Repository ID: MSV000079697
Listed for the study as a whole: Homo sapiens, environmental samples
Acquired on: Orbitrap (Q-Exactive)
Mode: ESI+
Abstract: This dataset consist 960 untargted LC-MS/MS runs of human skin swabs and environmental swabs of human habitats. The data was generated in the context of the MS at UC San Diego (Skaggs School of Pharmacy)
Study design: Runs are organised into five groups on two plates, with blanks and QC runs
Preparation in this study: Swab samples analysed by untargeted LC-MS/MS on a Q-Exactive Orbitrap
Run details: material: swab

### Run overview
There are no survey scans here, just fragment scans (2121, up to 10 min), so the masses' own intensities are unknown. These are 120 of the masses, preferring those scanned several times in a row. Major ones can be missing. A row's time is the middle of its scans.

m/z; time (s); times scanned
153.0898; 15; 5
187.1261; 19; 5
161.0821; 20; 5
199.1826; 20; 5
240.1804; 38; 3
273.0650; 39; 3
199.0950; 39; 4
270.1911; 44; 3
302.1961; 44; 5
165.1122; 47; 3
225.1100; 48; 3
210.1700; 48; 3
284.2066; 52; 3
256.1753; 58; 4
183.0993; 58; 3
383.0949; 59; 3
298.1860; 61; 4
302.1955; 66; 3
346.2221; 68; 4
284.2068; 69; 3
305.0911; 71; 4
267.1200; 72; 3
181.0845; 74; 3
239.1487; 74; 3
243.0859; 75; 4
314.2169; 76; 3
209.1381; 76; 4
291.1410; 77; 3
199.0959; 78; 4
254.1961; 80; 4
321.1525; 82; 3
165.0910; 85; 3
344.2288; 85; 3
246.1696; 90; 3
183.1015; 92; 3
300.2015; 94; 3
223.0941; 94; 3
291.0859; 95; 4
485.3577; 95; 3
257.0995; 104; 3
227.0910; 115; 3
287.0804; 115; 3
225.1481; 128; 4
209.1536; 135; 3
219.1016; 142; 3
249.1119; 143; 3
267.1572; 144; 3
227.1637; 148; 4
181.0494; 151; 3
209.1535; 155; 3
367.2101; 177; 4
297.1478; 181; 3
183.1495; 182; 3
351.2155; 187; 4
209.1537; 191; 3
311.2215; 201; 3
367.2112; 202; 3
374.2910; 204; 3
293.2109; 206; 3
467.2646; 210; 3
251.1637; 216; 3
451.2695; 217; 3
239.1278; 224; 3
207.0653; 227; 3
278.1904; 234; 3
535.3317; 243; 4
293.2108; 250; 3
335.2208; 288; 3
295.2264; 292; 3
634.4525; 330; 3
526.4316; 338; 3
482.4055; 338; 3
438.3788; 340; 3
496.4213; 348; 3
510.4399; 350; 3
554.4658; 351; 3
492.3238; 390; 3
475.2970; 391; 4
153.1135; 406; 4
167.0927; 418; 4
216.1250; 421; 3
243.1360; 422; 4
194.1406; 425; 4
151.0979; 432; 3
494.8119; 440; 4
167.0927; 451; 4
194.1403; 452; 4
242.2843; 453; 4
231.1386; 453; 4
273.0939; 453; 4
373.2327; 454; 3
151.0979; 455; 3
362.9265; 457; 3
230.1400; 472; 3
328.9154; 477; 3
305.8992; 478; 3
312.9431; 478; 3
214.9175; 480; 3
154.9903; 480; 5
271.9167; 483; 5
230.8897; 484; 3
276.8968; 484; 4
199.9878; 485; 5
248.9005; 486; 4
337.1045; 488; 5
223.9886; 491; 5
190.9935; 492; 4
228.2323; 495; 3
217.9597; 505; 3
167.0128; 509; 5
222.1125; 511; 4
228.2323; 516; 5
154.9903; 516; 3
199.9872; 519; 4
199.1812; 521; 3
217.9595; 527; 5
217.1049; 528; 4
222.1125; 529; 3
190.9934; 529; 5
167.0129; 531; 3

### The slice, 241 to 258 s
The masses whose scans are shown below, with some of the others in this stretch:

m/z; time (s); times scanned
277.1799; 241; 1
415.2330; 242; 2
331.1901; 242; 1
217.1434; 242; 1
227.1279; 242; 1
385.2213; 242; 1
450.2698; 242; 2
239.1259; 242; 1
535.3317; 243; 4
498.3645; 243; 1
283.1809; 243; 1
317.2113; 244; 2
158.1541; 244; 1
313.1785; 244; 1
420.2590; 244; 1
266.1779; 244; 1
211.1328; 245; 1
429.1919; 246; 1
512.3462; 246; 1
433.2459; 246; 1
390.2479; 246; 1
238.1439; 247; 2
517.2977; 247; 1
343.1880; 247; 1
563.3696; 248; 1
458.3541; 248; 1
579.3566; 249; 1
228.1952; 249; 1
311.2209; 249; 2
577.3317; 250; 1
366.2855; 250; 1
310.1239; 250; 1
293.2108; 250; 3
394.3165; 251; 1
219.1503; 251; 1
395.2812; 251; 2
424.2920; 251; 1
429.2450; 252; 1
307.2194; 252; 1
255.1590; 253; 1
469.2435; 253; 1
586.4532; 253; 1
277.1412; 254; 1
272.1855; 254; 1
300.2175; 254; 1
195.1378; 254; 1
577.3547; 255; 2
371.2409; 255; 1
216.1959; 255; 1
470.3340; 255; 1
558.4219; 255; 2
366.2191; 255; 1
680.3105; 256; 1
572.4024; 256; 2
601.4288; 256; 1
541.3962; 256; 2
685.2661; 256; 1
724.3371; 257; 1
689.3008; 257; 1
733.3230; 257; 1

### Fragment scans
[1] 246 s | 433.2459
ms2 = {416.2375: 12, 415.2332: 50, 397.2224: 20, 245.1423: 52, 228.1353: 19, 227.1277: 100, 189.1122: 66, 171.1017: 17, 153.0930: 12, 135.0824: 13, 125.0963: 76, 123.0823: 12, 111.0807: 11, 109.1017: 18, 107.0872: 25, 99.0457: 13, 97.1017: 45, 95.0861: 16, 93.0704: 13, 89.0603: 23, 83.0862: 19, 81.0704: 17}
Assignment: Probably not a sample metabolite as such: magnesium adduct ion, MgC18H39N3O5S+. Estimated probability 0.54.

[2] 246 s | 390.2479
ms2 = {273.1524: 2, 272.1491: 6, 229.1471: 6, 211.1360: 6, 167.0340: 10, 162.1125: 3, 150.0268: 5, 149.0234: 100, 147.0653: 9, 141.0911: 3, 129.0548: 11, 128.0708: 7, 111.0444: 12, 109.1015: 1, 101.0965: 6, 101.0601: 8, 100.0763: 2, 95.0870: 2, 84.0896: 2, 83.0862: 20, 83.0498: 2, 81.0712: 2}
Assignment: Best ion formula, uncertain: C19H36NO7+. The call may need more than this one scan. Estimated probability 0.52.
Annotated peaks:
  272.1491 C13H22NO5+
  167.0340 C8H7O4+
  149.0234 C8H5O3+
  147.0653 C6H11O4+
  129.0548 C6H9O3+
  128.0708 C6H10NO2+
  111.0444 C6H7O2+
  101.0965 C6H13O+
  101.0601 C5H9O2+
  83.0862 C6H11+

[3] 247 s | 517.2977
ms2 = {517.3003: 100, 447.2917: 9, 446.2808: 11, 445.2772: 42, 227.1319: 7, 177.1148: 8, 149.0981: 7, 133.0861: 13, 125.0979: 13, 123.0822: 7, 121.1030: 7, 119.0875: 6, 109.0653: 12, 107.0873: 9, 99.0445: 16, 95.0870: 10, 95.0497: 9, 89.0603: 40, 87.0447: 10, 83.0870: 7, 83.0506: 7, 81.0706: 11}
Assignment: By mass alone: 109.0653 C7H9O+, 99.0445 C5H7O2+, 95.0497 C6H7O+, 89.0603 C4H9O2+, 87.0447 C4H7O2+, 81.0706 C6H9+.

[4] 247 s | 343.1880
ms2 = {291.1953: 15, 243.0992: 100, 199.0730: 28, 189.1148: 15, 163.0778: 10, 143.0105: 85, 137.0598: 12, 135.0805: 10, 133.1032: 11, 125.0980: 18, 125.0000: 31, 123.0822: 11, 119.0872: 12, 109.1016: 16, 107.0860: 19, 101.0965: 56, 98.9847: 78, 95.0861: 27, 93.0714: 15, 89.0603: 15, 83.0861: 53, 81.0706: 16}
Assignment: Tentatively bis(2-butoxyethyl) 2-hydroxyethyl phosphate, CCCCOCCOP(=O)(OCCO)OCCOCCCC (C14H31O7P, [M+H]+). Estimated probability 0.57.
Ranked candidates for C14H31O7P [M+H]+:
  bis(2-butoxyethyl) 2-hydroxyethyl phosphate, CCCCOCCOP(=O)(OCCO)OCCOCCCC: 57%
  CCCCOCCOCCOP(=O)(O)OCCOCCCC (in silico): 5%
  something else: 38%
Annotated peaks:
  243.0992 C8H20O6P+
  199.0730 C6H16O5P+
  143.0105 C2H8O5P+
  137.0598 C8H9O2+
  135.0805 C9H11O+
  125.0000 C2H6O4P+
  109.1016 C8H13+
  107.0860 C8H11+
  101.0965 C6H13O+
  98.9847 H4O4P+
  95.0861 C7H11+
  89.0603 C4H9O2+
  83.0861 C6H11+
  81.0706 C6H9+

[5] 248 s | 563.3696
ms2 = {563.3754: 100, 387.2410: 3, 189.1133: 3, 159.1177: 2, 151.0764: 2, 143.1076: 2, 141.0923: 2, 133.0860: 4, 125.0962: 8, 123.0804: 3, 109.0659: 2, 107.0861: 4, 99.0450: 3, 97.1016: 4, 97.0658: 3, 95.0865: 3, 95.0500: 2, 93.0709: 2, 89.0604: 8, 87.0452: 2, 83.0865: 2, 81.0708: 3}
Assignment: By mass alone: 159.1177 C12H15+, 151.0764 C9H11O2+, 143.1076 C8H15O2+, 125.0962 C8H13O+, 107.0861 C8H11+, 99.0450 C5H7O2+, 97.1016 C7H13+, 95.0500 C6H7O+, 89.0604 C4H9O2+, 81.0708 C6H9+. Candidate ion formulas, none certain: C31H51N2O7+, score 0.21.

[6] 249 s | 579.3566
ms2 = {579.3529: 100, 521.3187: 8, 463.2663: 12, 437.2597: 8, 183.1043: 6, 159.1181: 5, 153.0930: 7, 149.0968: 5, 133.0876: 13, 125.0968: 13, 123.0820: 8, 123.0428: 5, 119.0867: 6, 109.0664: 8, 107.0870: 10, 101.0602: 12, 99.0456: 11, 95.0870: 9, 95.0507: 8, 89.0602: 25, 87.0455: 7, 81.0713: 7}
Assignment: By mass alone: 149.0968 C10H13O+, 125.0968 C8H13O+, 101.0602 C5H9O2+, 89.0602 C4H9O2+.

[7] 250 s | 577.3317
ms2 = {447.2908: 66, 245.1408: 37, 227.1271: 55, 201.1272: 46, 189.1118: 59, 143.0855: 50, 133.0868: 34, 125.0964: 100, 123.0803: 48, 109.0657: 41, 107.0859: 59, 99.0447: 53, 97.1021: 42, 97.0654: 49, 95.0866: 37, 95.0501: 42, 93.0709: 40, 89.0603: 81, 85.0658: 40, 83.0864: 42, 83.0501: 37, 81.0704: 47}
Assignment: By mass alone: 143.0855 C11H11+, 125.0964 C8H13O+, 109.0657 C7H9O+, 107.0859 C8H11+, 99.0447 C5H7O2+, 97.0654 C6H9O+, 89.0603 C4H9O2+, 83.0864 C6H11+, 81.0704 C6H9+.

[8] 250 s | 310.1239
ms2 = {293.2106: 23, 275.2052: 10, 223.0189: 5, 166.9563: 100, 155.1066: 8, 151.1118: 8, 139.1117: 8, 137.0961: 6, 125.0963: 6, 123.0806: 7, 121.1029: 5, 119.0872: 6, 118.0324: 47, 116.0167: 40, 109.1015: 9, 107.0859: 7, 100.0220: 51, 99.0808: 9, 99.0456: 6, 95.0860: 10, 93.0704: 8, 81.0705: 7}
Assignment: By mass alone: 125.0963 C8H13O+, 123.0806 C8H11O+, 109.1015 C8H13+, 107.0859 C8H11+, 99.0808 C6H11O+, 95.0860 C7H11+, 93.0704 C7H9+, 81.0705 C6H9+.

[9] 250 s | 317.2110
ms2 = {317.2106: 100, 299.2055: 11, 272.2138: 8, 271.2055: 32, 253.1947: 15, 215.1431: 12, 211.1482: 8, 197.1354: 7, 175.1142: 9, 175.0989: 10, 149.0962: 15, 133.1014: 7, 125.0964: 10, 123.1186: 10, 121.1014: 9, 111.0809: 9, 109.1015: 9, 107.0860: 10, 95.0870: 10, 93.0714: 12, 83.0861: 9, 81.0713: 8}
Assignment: The ion is C20H29O3+. Estimated probability 1.00.
Annotated peaks:
  317.2106 C20H29O3+ precursor
  272.2138 C19H28O+•
  271.2055 C19H27O+ (CH2O2 lost)
  253.1947 C19H25+ (CH2O2 + H2O lost)
  215.1431 C15H19O+
  211.1482 C16H19+
  149.0962 C10H13O+
  125.0964 C8H13O+
  121.1014 C9H13+
  111.0809 C7H11O+
  109.1015 C8H13+
  107.0860 C8H11+
  83.0861 C6H11+

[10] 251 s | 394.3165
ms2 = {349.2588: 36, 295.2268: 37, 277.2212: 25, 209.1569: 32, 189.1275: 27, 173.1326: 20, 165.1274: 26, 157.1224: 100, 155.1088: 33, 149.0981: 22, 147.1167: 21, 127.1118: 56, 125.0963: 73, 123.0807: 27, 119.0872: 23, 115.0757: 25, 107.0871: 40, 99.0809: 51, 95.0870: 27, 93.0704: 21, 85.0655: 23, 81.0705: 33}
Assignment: Losses from the precursor: C2H7N to 349.2588. By mass alone: 173.1326 C13H17+, 147.1167 C11H15+, 127.1118 C8H15O+, 125.0963 C8H13O+, 123.0807 C8H11O+, 115.0757 C6H11O2+, 99.0809 C6H11O+, 93.0704 C7H9+, 85.0655 C5H9O+, 81.0705 C6H9+. Candidate ion formulas, none certain: C20H44NO6+, score 0.41.

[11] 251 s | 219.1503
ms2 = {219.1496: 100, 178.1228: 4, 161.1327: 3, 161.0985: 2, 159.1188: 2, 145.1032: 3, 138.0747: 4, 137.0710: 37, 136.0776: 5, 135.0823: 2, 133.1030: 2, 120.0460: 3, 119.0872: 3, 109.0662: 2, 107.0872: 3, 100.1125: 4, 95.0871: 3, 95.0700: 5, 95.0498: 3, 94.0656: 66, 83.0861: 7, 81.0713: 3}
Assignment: Ion C13H19N2O+, likely [M+H]+ of C13H18N2O; structure open. Estimated probability 0.86.
Ranked candidates for C13H18N2O [M+H]+:
  1-cyclohexyl-3-phenylurea, O=C(Nc1ccccc1)NC1CCCCC1: 16%
  something else: 84%
Annotated peaks:
  219.1496 C13H19N2O+ precursor
  178.1228 C11H16NO+ (C2H3N lost)
  161.1327 C12H17+ (CH2N2O lost)
  137.0710 C7H9N2O+ (C6H10 lost)
  100.1125 C6H14N+
  95.0498 C6H7O+
  94.0656 C6H8N+
  83.0861 C6H11+

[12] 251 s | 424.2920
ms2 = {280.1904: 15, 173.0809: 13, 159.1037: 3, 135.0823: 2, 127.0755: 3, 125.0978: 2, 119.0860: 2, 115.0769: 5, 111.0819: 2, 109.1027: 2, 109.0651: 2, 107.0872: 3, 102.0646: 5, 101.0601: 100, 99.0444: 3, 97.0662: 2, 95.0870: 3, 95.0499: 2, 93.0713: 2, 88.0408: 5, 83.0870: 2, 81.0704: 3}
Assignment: Best ion formula, uncertain: C20H42NO8+. Estimated probability 0.65.
Annotated peaks:
  173.0809 C8H13O4+
  101.0601 C5H9O2+

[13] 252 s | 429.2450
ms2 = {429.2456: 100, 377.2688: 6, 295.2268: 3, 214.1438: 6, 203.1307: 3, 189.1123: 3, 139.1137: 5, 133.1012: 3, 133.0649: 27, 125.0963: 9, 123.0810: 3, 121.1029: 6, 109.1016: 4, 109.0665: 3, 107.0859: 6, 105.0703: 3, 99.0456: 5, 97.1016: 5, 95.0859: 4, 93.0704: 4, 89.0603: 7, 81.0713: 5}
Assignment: By mass alone: 125.0963 C8H13O+, 123.0810 C8H11O+, 109.1016 C8H13+, 107.0859 C8H11+, 105.0703 C8H9+, 97.1016 C7H13+, 95.0859 C7H11+, 93.0704 C7H9+, 89.0603 C4H9O2+.

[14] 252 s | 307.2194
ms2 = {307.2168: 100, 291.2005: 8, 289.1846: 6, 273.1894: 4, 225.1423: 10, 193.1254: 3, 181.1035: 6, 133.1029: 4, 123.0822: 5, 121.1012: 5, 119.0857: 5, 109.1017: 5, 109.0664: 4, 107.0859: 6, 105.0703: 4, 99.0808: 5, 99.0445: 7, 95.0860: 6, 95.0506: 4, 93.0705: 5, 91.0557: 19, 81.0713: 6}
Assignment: By mass alone: 121.1012 C9H13+, 119.0857 C9H11+, 109.1017 C8H13+, 107.0859 C8H11+, 105.0703 C8H9+, 99.0808 C6H11O+, 99.0445 C5H7O2+, 95.0860 C7H11+, 93.0705 C7H9+.

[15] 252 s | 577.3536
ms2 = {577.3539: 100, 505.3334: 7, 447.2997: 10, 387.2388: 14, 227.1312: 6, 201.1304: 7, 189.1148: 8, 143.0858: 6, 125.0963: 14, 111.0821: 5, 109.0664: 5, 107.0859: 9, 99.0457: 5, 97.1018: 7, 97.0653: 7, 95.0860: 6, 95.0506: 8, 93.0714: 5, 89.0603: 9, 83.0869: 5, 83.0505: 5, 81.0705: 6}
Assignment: Best ion formula, uncertain: C40H46N2Na+. Another ion of the same compound would help confirm this.

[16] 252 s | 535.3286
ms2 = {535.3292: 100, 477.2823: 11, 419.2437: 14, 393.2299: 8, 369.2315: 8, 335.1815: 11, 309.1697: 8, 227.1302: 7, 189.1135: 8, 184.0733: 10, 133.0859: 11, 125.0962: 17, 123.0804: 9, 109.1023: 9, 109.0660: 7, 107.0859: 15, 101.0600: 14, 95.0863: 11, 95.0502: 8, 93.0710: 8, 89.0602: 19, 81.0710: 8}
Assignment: By mass alone: 125.0962 C8H13O+, 107.0859 C8H11+, 101.0600 C5H9O2+, 95.0863 C7H11+, 89.0602 C4H9O2+.

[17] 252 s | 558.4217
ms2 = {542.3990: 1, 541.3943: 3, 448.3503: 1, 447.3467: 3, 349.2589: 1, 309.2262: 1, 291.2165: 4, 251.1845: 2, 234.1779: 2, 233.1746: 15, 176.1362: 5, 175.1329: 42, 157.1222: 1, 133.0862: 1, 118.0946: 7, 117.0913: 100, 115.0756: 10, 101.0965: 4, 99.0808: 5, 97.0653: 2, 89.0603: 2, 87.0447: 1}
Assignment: Tentatively PPG (9), CC(O)COC(C)COC(C)COC(C)COC(C)COC(C)COC(C)COC(C)COC(C)CO (C27H56O10, [M+NH4]+). Estimated probability 0.67.
Ranked candidates for C27H56O10 [M+NH4]+:
  PPG (9), CC(O)COC(C)COC(C)COC(C)COC(C)COC(C)COC(C)COC(C)COC(C)CO: 67%
  something else: 33%
Annotated peaks:
  233.1746 C12H25O4+
  175.1329 C9H19O3+
  117.0913 C6H13O2+
  115.0756 C6H11O2+
  99.0808 C6H11O+

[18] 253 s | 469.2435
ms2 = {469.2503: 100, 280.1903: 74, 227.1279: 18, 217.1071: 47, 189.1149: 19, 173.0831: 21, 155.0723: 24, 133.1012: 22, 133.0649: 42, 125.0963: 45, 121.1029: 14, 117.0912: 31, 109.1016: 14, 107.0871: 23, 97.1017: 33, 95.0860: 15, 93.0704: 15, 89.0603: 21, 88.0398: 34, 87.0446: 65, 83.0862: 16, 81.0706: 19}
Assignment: By mass alone: 125.0963 C8H13O+, 117.0912 C6H13O2+, 109.1016 C8H13+, 97.1017 C7H13+, 95.0860 C7H11+, 93.0704 C7H9+, 89.0603 C4H9O2+, 88.0398 C3H6NO2+, 87.0446 C4H7O2+, 83.0862 C6H11+, 81.0706 C6H9+.

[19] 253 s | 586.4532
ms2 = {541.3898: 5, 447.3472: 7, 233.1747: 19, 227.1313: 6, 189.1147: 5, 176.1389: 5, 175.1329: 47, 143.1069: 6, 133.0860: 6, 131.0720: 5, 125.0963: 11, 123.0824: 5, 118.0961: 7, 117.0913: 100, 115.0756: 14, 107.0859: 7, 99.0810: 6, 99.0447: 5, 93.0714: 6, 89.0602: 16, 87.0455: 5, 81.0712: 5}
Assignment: Ion C29H64NO10+, likely [M+NH4]+ of C29H60O10; structure open. Estimated probability 0.81. Class: Organooxygen compounds. This scan alone may not settle the call.
Ranked candidates for C29H60O10 [M+NH4]+:
  CCOCC(C)OCC(C)OCC(C)OCC(C)OCC(C)OCC(C)OCC(C)OCC(C)OCC(C)O: 28%
  CCOC(C)COC(C)COC(C)COC(C)COC(C)COC(C)COC(C)COC(C)COC(C)CO: 22%
  something else: 50%
Annotated peaks:
  233.1747 C12H25O4+
  175.1329 C9H19O3+
  143.1069 C8H15O2+
  125.0963 C8H13O+
  117.0913 C6H13O2+
  115.0756 C6H11O2+
  107.0859 C8H11+
  99.0810 C6H11O+
  99.0447 C5H7O2+
  89.0602 C4H9O2+

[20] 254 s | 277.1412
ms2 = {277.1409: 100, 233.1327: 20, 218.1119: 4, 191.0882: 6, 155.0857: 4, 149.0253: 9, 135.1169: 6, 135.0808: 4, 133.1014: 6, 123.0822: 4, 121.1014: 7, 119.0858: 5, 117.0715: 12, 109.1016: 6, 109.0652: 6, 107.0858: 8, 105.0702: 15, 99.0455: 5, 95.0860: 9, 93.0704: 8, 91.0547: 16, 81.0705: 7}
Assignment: By mass alone: 135.1169 C10H15+, 135.0808 C9H11O+, 121.1014 C9H13+, 119.0858 C9H11+, 109.1016 C8H13+, 109.0652 C7H9O+, 107.0858 C8H11+, 105.0702 C8H9+, 95.0860 C7H11+, 93.0704 C7H9+, 91.0547 C7H7+, 81.0705 C6H9+.

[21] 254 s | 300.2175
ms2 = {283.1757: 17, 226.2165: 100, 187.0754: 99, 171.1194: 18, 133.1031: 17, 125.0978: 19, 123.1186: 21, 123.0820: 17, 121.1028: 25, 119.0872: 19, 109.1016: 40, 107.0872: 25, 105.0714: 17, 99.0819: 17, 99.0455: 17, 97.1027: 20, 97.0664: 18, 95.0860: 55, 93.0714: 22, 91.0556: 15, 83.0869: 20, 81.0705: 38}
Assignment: The ion is C16H30NO4+. This scan alone may not settle the call.

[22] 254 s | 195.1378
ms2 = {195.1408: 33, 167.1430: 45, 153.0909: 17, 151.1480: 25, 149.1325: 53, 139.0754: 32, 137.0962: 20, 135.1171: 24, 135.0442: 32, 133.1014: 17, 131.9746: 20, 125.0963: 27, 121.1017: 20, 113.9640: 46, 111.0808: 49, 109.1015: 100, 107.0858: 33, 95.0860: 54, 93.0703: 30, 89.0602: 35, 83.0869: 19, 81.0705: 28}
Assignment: Ion C12H19O2+, likely [M+H]+ of C12H18O2; structure open. Estimated probability 0.87.
Annotated peaks:
  167.1430 C11H19O+ (CO lost)
  153.0909 C9H13O2+ (C3H6 lost)
  151.1480 C11H19+ (CO2 lost)
  149.1325 C11H17+ (CH2O2 lost)
  139.0754 C8H11O2+ (C4H8 lost)
  137.0962 C9H13O+ (C3H6O lost)
  135.1171 C10H15+ (C2H4O2 lost)
  125.0963 C8H13O+ (C4H6O lost)
  121.1017 C9H13+ (C3H6O2 lost)
  111.0808 C7H11O+ (C5H8O lost)
  109.1015 C8H13+ (C4H6O2 lost)
  107.0858 C8H11+ (C4H8O2 lost)
  95.0860 C7H11+
  93.0703 C7H9+
  81.0705 C6H9+

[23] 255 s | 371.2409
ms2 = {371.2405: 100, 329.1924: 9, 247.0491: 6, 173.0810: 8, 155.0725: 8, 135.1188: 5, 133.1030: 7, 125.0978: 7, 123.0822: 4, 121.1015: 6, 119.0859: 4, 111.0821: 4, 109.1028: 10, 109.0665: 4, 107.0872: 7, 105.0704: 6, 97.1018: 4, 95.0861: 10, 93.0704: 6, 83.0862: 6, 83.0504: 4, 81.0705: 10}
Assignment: By mass alone: 121.1015 C9H13+, 119.0859 C9H11+, 105.0704 C8H9+, 97.1018 C7H13+, 95.0861 C7H11+, 93.0704 C7H9+, 83.0862 C6H11+, 81.0705 C6H9+.

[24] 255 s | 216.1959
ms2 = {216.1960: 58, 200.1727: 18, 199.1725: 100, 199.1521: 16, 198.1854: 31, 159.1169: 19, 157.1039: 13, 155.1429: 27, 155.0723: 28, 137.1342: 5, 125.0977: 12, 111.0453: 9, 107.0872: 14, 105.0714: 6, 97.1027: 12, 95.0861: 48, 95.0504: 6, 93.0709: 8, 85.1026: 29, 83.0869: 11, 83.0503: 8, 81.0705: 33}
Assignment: The ion is C12H26NO2+. This scan alone may not settle the call.

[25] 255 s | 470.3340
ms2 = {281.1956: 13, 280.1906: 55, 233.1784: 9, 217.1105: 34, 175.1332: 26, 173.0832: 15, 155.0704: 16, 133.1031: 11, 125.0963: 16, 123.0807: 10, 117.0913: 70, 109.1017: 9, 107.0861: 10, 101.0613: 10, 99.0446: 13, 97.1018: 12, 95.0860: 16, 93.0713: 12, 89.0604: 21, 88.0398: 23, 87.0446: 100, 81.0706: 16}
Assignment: Best ion formula, uncertain: C22H48NO9+. This scan alone may not settle the call. Estimated probability 0.80.
Annotated peaks:
  217.1105 C13H15NO2+•
  175.1332 C9H19O3+
  173.0832 C11H11NO+•
  155.0704 C8H11O3+
  125.0963 C8H13O+
  123.0807 C8H11O+
  117.0913 C6H13O2+
  109.1017 C8H13+
  107.0861 C8H11+
  99.0446 C5H7O2+
  97.1018 C7H13+
  95.0860 C7H11+
  89.0604 C4H9O2+
  87.0446 C4H7O2+
  81.0706 C6H9+

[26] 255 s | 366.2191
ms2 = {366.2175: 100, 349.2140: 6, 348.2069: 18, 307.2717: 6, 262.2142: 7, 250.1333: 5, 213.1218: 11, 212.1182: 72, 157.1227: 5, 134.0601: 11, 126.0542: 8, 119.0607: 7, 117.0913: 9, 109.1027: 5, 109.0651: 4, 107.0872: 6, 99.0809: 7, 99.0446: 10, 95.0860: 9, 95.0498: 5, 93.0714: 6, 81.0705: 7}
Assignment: Best ion formula, uncertain: C22H28N3O2+. Estimated probability 0.64.
Annotated peaks:
  366.2175 C22H28N3O2+ precursor
  348.2069 C22H26N3O+ (H2O lost)
  250.1333 C16H16N3+
  212.1182 C13H14N3+
  157.1227 C9H17O2+
  134.0601 C8H8NO+
  126.0542 C6H8NO2+
  119.0607 C7H7N2+
  117.0913 C6H13O2+
  109.0651 C7H9O+
  99.0809 C6H11O+
  99.0446 C5H7O2+
  95.0860 C7H11+
  95.0498 C6H7O+
  81.0705 C6H9+

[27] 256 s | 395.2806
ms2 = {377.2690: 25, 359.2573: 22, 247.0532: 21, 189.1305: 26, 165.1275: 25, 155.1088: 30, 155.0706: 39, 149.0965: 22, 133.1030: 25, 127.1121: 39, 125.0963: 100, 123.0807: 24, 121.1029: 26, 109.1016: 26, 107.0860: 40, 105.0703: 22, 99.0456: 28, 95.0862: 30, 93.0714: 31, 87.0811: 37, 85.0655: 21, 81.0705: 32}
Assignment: By mass alone: 155.0706 C8H11O3+, 149.0965 C10H13O+, 127.1121 C8H15O+, 125.0963 C8H13O+, 123.0807 C8H11O+, 109.1016 C8H13+, 107.0860 C8H11+, 105.0703 C8H9+, 95.0862 C7H11+, 87.0811 C5H11O+, 85.0655 C5H9O+, 81.0705 C6H9+. Candidate ion formulas, none certain: C23H39O5+, score 0.49. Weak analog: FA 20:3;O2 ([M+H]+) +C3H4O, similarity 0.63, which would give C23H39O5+.

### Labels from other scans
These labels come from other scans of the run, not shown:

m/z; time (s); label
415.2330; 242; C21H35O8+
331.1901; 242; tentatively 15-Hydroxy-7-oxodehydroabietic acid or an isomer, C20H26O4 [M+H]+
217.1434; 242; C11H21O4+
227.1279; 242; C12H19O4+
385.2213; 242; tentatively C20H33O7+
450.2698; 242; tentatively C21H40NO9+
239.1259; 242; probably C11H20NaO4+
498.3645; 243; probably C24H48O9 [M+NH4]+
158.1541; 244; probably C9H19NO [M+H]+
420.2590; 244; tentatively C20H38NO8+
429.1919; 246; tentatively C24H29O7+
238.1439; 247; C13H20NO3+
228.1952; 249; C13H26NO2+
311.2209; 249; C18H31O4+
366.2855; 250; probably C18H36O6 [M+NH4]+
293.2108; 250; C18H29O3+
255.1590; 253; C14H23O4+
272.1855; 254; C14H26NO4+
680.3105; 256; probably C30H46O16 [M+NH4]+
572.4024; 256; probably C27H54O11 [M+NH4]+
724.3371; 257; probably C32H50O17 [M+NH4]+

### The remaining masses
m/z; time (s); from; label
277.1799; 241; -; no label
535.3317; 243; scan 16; no label
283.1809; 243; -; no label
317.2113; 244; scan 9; C20H29O3+
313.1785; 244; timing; probably [M+H-H2O]+ of the molecule that gives 331.1901 (tentatively 15-Hydroxy-7-oxodehydroabietic acid or an isomer)
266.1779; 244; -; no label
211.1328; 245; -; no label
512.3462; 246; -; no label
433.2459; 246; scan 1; probably a magnesium adduct ion
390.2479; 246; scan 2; tentatively C19H36NO7+
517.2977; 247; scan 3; no label
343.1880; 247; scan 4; tentatively bis(2-butoxyethyl) 2-hydroxyethyl phosphate, C14H31O7P [M+H]+, usually a lab contaminant
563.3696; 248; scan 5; no label
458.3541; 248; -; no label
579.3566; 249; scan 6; no label
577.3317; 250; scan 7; no label
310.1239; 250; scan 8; no label
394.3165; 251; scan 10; no label
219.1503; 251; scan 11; probably C13H18N2O [M+H]+
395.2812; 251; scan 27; no label
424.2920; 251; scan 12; tentatively C20H42NO8+
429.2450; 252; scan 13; no label
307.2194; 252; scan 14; no label
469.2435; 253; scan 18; no label
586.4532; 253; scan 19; probably C29H60O10 [M+NH4]+
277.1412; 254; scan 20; no label
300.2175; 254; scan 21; probably C16H30NO4+
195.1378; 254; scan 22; probably C12H18O2 [M+H]+
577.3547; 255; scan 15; tentatively C40H46N2Na+
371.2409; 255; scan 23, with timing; probably [M+Na]+ of the molecule that gives 366.2855 (C18H36O6)
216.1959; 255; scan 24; probably C12H26NO2+
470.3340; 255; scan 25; tentatively C22H48NO9+
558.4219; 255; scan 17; tentatively PPG (9), C27H56O10 [M+NH4]+, usually a lab contaminant
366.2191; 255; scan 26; tentatively C22H28N3O2+
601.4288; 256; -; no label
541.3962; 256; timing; probably [M+H]+ of the molecule that gives 558.4219 (tentatively PPG (9)), usually a lab contaminant
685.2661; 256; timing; probably [M+Na]+ of the molecule that gives 680.3105 (C30H46O16)
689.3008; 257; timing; probably [M+H-H2O]+ of the molecule that gives 724.3371 (C32H50O17)
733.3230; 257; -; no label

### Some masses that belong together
- At 242 s, 2 masses probably come from one molecule, tentatively 15-Hydroxy-7-oxodehydroabietic acid or an isomer (C20H26O4): 331.1901 [M+H]+ and 313.1785 [M+H-H2O]+.
- At 250 s, 2 masses probably come from one molecule, C18H36O6: 366.2855 [M+NH4]+ and 371.2409 [M+Na]+.
- At 255 s, 2 masses probably come from one molecule, tentatively PPG (9) (C27H56O10), usually a lab contaminant: 558.4219 [M+NH4]+ and 541.3962 [M+H]+.
- At 256 s, 2 masses probably come from one molecule, C30H46O16: 680.3105 [M+NH4]+ and 685.2661 [M+Na]+.
- At 257 s, 2 masses probably come from one molecule, C32H50O17: 724.3371 [M+NH4]+ and 689.3008 [M+H-H2O]+.